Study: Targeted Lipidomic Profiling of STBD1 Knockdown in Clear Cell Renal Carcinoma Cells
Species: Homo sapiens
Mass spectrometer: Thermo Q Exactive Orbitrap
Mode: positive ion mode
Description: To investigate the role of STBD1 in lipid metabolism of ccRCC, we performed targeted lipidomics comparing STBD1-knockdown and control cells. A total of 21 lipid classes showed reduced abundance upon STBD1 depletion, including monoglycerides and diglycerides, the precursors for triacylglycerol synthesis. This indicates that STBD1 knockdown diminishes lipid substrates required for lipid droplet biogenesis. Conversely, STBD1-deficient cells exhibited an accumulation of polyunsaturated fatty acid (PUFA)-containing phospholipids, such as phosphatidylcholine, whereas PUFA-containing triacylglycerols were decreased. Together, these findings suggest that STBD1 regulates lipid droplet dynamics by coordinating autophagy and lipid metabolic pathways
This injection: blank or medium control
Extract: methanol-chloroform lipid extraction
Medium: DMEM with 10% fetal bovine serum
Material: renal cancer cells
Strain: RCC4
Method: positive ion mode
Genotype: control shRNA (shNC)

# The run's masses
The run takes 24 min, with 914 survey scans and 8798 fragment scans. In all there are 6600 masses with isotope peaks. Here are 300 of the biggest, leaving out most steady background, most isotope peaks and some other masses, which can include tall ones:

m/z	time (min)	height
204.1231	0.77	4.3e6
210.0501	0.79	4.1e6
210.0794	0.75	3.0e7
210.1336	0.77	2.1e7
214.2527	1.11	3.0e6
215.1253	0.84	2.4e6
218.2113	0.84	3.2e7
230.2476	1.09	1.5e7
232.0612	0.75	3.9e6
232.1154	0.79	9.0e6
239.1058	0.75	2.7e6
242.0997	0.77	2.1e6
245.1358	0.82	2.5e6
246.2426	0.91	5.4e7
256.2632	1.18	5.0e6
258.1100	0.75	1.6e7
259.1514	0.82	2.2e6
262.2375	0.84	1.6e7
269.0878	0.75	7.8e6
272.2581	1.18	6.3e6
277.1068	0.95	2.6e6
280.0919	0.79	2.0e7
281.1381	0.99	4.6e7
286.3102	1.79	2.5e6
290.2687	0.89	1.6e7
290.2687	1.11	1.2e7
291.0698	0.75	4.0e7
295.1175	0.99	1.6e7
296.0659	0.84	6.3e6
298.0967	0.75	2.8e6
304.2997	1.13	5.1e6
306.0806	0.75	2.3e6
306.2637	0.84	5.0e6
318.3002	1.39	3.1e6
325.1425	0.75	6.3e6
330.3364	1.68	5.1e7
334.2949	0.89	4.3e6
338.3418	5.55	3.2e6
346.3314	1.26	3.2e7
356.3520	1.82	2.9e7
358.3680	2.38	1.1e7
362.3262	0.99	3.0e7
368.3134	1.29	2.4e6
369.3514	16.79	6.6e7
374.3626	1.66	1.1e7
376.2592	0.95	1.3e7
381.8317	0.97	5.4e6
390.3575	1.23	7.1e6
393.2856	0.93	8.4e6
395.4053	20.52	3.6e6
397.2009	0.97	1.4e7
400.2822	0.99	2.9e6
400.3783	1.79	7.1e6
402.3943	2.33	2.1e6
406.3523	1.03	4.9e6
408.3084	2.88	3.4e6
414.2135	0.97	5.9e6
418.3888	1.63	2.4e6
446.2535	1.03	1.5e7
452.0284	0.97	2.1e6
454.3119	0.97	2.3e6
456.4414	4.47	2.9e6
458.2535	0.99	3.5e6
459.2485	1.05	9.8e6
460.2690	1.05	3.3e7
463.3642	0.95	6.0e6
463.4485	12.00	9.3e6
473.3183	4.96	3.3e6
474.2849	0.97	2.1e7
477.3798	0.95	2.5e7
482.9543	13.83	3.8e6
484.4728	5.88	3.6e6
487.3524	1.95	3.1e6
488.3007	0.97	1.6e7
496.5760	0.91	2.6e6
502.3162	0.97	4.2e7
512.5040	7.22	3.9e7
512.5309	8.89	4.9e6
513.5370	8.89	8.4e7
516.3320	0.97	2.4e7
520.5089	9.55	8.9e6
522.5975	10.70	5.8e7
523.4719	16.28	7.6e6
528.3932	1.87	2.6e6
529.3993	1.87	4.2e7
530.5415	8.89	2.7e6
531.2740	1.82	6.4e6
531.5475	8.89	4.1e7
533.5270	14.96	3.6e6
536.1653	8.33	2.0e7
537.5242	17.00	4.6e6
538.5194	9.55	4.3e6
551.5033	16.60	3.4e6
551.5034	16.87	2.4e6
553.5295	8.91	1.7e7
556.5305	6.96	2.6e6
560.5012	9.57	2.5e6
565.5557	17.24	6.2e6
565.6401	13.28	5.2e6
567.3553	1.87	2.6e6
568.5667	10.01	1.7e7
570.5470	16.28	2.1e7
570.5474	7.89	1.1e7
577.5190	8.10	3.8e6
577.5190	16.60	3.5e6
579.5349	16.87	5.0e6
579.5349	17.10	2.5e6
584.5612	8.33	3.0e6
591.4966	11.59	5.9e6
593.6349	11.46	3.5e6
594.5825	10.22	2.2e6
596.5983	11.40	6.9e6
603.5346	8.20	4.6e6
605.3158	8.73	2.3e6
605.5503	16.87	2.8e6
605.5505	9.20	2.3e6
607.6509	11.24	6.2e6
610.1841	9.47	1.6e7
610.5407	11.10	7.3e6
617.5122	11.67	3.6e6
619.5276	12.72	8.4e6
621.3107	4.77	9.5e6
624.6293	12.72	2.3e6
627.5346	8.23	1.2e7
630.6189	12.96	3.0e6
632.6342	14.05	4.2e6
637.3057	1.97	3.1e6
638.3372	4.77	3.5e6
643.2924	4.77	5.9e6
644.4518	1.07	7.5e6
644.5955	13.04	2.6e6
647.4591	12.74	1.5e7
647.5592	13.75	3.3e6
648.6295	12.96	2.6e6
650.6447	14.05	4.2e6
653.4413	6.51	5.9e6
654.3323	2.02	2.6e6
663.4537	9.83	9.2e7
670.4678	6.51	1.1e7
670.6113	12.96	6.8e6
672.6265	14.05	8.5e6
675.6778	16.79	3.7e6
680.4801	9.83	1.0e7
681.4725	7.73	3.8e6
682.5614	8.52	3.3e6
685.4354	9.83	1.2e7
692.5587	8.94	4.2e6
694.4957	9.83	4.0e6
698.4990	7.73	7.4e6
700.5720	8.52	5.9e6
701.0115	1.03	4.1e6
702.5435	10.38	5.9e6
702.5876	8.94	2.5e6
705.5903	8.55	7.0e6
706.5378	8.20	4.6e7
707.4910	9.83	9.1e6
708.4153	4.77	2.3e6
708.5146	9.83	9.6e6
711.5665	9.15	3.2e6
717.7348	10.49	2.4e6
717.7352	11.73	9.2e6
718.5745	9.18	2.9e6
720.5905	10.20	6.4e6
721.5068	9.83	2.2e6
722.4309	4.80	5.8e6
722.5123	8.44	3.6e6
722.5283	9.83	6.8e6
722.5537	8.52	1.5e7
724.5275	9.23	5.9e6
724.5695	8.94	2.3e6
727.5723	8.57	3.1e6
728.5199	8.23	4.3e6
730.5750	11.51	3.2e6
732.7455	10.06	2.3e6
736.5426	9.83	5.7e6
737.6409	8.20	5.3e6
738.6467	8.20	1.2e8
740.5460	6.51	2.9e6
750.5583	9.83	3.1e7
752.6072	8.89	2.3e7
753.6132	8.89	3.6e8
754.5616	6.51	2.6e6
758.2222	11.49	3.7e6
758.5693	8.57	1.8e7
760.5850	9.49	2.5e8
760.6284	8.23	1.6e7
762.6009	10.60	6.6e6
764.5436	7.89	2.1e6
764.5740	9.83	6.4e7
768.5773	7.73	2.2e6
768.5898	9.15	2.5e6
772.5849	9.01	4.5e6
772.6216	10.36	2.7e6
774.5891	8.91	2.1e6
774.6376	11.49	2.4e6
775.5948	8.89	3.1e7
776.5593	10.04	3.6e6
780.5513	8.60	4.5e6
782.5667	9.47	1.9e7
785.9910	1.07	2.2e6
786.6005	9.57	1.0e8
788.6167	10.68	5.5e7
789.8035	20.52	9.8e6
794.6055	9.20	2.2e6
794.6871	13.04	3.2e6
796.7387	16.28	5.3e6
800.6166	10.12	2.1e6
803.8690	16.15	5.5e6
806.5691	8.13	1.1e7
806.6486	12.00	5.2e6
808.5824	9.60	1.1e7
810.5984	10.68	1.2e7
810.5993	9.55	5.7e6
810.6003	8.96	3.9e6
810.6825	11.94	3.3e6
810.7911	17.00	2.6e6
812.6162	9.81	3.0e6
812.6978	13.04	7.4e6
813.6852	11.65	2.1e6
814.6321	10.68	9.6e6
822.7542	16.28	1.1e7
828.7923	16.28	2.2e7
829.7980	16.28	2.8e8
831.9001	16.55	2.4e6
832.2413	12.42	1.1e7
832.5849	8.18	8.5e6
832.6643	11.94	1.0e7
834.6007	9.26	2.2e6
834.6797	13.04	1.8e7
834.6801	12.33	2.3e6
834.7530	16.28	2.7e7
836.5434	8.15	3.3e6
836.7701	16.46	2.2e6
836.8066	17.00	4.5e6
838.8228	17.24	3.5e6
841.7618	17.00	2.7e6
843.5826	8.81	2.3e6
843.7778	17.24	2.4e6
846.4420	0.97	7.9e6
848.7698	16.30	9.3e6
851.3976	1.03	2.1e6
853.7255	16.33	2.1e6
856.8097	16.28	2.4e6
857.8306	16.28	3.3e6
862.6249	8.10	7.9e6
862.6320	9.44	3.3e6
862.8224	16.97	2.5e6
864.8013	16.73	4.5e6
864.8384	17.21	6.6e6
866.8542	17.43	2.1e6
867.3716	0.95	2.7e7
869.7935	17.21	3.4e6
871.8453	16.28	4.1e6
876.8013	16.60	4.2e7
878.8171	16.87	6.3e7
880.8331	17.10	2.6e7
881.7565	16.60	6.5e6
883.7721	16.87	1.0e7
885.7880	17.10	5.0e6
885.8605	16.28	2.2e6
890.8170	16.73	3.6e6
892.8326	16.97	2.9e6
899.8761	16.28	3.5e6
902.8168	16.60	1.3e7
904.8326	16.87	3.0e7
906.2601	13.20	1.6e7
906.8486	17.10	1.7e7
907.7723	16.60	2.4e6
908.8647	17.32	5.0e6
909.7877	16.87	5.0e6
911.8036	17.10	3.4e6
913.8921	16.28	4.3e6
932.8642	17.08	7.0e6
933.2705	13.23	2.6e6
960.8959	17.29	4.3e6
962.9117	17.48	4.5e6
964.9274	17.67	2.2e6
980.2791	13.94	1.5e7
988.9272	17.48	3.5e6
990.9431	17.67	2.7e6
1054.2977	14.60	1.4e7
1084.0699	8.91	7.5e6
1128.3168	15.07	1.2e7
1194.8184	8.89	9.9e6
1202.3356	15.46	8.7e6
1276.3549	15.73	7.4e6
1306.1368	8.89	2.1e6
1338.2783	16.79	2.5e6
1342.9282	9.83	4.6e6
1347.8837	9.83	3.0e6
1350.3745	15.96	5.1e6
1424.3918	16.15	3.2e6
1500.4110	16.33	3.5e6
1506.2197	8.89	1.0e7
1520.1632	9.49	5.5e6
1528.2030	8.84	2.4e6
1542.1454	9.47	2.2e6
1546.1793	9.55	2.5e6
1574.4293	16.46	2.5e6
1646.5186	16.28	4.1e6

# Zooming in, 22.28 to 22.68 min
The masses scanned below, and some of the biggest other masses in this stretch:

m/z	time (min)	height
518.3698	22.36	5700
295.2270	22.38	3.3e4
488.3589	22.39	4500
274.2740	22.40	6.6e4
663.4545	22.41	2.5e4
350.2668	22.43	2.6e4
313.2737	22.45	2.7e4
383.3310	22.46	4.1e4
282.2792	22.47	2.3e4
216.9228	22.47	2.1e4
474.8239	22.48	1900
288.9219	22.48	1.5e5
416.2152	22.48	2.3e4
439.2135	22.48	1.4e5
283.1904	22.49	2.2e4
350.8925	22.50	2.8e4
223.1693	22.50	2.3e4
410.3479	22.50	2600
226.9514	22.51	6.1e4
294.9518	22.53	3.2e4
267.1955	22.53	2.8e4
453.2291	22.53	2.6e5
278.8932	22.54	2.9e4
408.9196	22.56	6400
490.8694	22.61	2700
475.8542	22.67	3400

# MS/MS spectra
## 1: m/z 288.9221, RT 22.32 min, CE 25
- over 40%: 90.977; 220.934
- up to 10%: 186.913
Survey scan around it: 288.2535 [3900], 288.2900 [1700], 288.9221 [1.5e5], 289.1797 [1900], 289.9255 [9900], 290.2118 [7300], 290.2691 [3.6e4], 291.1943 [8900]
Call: Likely inorganic or metal-containing ion. This scan alone may not settle the call. Estimated probability 0.78.

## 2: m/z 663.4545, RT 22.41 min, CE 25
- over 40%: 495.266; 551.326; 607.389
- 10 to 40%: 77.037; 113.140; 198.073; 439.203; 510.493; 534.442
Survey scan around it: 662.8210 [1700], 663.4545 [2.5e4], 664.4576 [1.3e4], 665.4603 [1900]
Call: The ion is C42H64O4P+. This scan alone may not settle the call.

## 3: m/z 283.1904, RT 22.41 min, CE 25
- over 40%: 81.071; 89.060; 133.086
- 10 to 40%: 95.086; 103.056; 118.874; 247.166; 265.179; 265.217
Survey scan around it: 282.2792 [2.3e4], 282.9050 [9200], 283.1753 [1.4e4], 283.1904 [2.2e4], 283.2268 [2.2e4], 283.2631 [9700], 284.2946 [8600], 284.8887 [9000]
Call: Best ion formula, uncertain: C16H27O4+. Estimated probability 0.71. The spectrum may be mixed.
Peak assignments:
  81.071: C6H9+
  95.086: C7H11+ (C9H16O4 lost)
Possible structures for C16H26O4 [M+H]+ (probability):
  5,8-dihydroxy-16-methyl-1-oxacyclohexadeca-3,11-dien-2-one, CC1CCCC=CCCC(O)CCC(O)C=CC(=O)O1 (0.11)
  not listed (0.89)

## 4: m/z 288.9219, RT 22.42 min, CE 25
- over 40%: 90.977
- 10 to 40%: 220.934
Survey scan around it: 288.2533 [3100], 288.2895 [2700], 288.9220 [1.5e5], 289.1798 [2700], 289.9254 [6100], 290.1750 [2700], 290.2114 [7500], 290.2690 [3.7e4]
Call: Likely inorganic or metal-containing ion. Estimated probability 0.80.

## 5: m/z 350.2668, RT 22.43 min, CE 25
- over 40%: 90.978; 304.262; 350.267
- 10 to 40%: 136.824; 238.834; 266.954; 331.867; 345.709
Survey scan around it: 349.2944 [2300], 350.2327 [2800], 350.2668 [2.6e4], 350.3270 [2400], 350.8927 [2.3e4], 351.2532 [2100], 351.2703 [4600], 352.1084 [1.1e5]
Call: Best ion formula, uncertain: C19H37NNaO3+. This scan alone may not settle the call.

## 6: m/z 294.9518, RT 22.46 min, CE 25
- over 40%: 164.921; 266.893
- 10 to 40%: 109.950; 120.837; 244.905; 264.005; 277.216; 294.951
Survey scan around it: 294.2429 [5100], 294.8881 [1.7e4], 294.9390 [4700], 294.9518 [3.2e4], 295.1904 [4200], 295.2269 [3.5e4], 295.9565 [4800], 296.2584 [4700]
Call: Likely inorganic or metal-containing ion. This scan alone may not settle the call. Estimated probability 0.78. The spectrum may be mixed.

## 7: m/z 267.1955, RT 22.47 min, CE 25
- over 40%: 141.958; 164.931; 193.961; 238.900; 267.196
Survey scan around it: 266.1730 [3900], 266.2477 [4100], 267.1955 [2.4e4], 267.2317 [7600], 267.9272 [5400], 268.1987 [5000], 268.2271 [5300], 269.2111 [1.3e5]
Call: Best ion formula, uncertain: C16H27O3+. This scan alone may not settle the call.

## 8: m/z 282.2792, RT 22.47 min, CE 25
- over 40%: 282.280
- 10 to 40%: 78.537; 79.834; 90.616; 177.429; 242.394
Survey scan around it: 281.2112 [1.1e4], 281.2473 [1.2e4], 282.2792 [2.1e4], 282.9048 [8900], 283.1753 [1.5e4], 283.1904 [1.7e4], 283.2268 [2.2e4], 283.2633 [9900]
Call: Best ion formula, uncertain: C18H36NO+. This scan alone may not settle the call. Much of the strong signal is not assigned to this ion.

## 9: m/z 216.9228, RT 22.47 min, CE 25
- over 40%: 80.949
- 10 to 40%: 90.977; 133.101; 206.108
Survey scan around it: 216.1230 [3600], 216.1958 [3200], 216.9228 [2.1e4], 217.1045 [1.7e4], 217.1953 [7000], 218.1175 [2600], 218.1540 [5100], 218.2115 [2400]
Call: Likely inorganic or metal-containing ion. Estimated probability 0.65. The spectrum may be mixed.

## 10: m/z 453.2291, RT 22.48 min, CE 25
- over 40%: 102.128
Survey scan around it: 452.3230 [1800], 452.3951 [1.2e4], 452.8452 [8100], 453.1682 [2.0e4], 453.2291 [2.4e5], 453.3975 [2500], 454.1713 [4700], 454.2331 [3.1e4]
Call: Low-mass fragments fit 102.128 C6H16N+. Tentative formulas, best first: C28H29N4O2+ 0.18.

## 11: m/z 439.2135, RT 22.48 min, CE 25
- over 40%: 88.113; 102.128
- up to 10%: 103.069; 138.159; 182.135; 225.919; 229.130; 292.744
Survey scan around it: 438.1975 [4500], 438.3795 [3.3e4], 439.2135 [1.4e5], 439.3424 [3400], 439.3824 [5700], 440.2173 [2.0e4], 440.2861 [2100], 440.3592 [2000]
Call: Low-mass fragments fit 102.128 C6H16N+, 88.113 C5H14N+.

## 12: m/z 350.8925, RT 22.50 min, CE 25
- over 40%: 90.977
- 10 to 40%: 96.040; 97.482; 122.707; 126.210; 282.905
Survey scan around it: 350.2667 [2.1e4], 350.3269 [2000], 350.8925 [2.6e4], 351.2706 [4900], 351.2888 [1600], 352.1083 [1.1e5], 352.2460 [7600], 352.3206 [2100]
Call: Likely inorganic or metal-containing ion. This scan alone may not settle the call. Estimated probability 0.78.

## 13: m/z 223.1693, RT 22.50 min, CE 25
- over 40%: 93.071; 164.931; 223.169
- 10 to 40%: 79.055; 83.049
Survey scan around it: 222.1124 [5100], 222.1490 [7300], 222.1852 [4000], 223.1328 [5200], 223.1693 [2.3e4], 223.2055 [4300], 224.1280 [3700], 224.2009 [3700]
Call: Best ion formula, uncertain: C14H23O2+. Estimated probability 0.88.
Peak assignments:
  79.055: C6H7+ (C8H16O2 lost)
  83.049: C5H7O+ (C9H16O lost)
  93.071: C7H9+ (C7H14O2 lost)
  223.169: precursor
Possible structures for C14H22O2 [M+H]+ (probability):
  6-nonyl-2H-pyran-2-one, CCCCCCCCCc1cccc(=O)o1 (0.13)
  hexyl bicyclo[2.2.1]hept-2-ene-1-carboxylate, CCCCCCOC(=O)C12C=CC(CC1)C2 (0.06)
  1,10-diethoxydeca-1,9-diyne, CCOC#CCCCCCCC#COCC (0.04)
  not listed (0.77)

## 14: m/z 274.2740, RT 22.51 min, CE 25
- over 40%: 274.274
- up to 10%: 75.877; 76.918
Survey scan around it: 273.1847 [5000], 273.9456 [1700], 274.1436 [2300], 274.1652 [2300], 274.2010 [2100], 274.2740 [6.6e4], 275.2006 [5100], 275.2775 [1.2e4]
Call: Best ion formula, uncertain: C16H36NO2+. This scan alone may not settle the call.

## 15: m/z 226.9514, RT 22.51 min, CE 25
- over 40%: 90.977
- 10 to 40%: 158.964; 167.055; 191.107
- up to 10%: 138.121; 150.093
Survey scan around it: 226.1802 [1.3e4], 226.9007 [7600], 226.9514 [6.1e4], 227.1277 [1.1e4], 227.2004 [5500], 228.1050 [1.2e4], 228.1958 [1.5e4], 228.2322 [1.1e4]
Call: Likely salt cluster ion. Estimated probability 0.97.

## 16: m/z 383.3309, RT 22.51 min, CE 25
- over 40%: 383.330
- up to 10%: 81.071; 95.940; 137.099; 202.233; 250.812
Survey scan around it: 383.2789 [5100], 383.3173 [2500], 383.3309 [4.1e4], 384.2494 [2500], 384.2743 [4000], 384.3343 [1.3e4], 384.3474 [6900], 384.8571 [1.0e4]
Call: Best ion formula, uncertain: C27H43O+.

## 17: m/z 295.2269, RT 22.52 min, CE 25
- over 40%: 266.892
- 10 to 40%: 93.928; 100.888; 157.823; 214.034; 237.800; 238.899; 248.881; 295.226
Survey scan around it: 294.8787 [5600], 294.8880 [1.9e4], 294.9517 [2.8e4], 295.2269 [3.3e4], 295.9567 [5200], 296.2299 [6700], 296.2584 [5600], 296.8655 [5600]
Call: Best ion formula, uncertain: C18H31O3+. This scan alone may not settle the call. Much of the strong signal is not assigned to this ion. The spectrum may be mixed.

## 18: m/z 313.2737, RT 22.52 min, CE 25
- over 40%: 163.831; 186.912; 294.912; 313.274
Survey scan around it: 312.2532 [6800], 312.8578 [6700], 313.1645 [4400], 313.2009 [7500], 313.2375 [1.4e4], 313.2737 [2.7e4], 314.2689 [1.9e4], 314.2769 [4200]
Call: Best ion formula, uncertain: C19H37O3+. This scan alone may not settle the call. Much of the strong signal is not assigned to this ion. The spectrum may be mixed.

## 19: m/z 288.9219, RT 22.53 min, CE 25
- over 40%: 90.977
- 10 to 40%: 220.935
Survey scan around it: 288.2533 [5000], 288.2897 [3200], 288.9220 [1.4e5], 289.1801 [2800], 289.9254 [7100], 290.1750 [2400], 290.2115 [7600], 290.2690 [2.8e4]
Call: Likely inorganic or metal-containing ion. Estimated probability 0.65.

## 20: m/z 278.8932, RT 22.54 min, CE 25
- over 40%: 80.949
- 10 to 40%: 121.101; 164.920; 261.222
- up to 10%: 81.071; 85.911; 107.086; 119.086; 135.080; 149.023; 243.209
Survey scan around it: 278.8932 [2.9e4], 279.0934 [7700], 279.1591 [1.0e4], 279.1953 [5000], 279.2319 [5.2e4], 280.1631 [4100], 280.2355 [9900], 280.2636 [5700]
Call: Likely inorganic or metal-containing ion. This scan alone may not settle the call. Estimated probability 0.78. The spectrum may be mixed.

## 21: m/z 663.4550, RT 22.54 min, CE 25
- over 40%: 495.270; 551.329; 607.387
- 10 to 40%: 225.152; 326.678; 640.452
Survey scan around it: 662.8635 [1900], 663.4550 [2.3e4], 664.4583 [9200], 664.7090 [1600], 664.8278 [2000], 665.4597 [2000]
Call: The ion is C42H64O4P+. This scan alone may not settle the call.

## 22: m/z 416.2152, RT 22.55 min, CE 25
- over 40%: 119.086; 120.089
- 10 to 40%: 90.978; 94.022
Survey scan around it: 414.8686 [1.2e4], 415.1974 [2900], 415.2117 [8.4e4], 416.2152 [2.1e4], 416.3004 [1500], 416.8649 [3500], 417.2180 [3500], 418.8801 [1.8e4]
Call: Best ion formula, uncertain: C24H31O6+. What was isolated is the M+1 isotope of that ion.

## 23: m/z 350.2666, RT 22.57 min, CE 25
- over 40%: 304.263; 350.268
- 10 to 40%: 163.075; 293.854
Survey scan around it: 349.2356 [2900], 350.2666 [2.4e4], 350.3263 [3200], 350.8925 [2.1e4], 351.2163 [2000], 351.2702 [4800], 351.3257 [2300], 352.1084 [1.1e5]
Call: Best ion formula, uncertain: C19H37NNaO3+. This scan alone may not settle the call. Estimated probability 0.75.
Peak assignments:
  163.075: C8H12NaO2+ (C11H25NO lost)
  304.263: C18H35NNaO+ (CH2O2 lost)
  350.268: precursor
Possible structures for C19H37NO3 [M+Na]+ (probability):
  Val-C14:0, CCCCCCCCCCCCCC(=O)NC(C(=O)O)C(C)C (0.08)
  Ala-C16:0, CCCCCCCCCCCCCCCC(=O)NC(C)C(=O)O (0.04)
  not listed (0.88)

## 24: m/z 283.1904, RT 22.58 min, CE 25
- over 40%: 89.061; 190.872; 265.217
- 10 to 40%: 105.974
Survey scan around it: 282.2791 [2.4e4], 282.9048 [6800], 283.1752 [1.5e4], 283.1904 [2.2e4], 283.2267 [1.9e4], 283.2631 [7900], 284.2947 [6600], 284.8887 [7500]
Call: Best ion formula, uncertain: C16H27O4+. This scan alone may not settle the call. Much of the strong signal is not assigned to this ion. The spectrum may be mixed.

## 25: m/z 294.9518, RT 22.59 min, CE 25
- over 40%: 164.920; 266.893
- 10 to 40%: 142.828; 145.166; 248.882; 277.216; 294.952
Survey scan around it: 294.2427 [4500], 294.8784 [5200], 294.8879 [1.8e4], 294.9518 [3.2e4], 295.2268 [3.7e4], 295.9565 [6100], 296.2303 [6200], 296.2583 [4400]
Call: Likely inorganic or metal-containing ion. Estimated probability 0.80. The spectrum may be mixed.

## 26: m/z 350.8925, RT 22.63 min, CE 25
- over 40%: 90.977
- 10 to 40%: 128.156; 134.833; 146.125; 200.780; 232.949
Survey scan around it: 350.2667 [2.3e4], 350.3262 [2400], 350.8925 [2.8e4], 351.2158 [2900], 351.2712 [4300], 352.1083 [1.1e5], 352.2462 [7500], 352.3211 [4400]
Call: Likely inorganic or metal-containing ion. Estimated probability 0.65.

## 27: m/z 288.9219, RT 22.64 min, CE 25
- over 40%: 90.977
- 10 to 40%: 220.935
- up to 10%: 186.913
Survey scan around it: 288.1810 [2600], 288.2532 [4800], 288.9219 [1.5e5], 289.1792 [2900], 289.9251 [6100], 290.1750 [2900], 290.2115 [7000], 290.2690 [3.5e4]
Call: Likely inorganic or metal-containing ion. Estimated probability 0.65.

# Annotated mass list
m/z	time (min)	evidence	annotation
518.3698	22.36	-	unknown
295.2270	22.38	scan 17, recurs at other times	tentatively C18H31O3+ (the spectrum may be mixed) (perhaps background, or a peak's tail)
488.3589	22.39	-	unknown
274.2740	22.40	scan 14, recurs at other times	tentatively C16H36NO2+ (perhaps background, or a peak's tail)
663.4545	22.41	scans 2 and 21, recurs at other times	probably C42H64O4P+ (perhaps background, or a peak's tail)
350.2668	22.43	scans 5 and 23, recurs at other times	tentatively C19H37NNaO3+ (perhaps background, or a peak's tail)
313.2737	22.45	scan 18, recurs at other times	tentatively C19H37O3+ (the spectrum may be mixed) (perhaps background, or a peak's tail)
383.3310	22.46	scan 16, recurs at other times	tentatively C27H43O+ (perhaps background, or a peak's tail)
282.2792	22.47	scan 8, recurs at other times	tentatively C18H36NO+ (the spectrum may be mixed) (perhaps background, or a peak's tail)
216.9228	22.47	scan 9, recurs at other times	probably an inorganic or metal-containing ion (perhaps background, or a peak's tail)
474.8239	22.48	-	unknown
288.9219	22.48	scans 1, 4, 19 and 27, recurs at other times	probably an inorganic or metal-containing ion (perhaps background, or a peak's tail)
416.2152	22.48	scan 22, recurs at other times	perhaps an isotope peak of C24H31O6+ (perhaps background, or a peak's tail)
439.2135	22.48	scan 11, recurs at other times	unknown (perhaps background, or a peak's tail)
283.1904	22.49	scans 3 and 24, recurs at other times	tentatively C16H27O4+ (the spectrum may be mixed) (perhaps background, or a peak's tail)
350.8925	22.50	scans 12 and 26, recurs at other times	probably an inorganic or metal-containing ion (perhaps background, or a peak's tail)
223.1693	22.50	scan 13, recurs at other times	tentatively C14H23O2+ (perhaps background, or a peak's tail)
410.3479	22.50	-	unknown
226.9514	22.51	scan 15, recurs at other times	probably a salt cluster ion (perhaps background, or a peak's tail)
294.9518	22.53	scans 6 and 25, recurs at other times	probably an inorganic or metal-containing ion (perhaps background, or a peak's tail)
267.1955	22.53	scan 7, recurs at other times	tentatively C16H27O3+ (perhaps background, or a peak's tail)
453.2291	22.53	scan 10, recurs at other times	unknown (perhaps background, or a peak's tail)
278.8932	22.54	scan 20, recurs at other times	probably an inorganic or metal-containing ion (perhaps background, or a peak's tail)
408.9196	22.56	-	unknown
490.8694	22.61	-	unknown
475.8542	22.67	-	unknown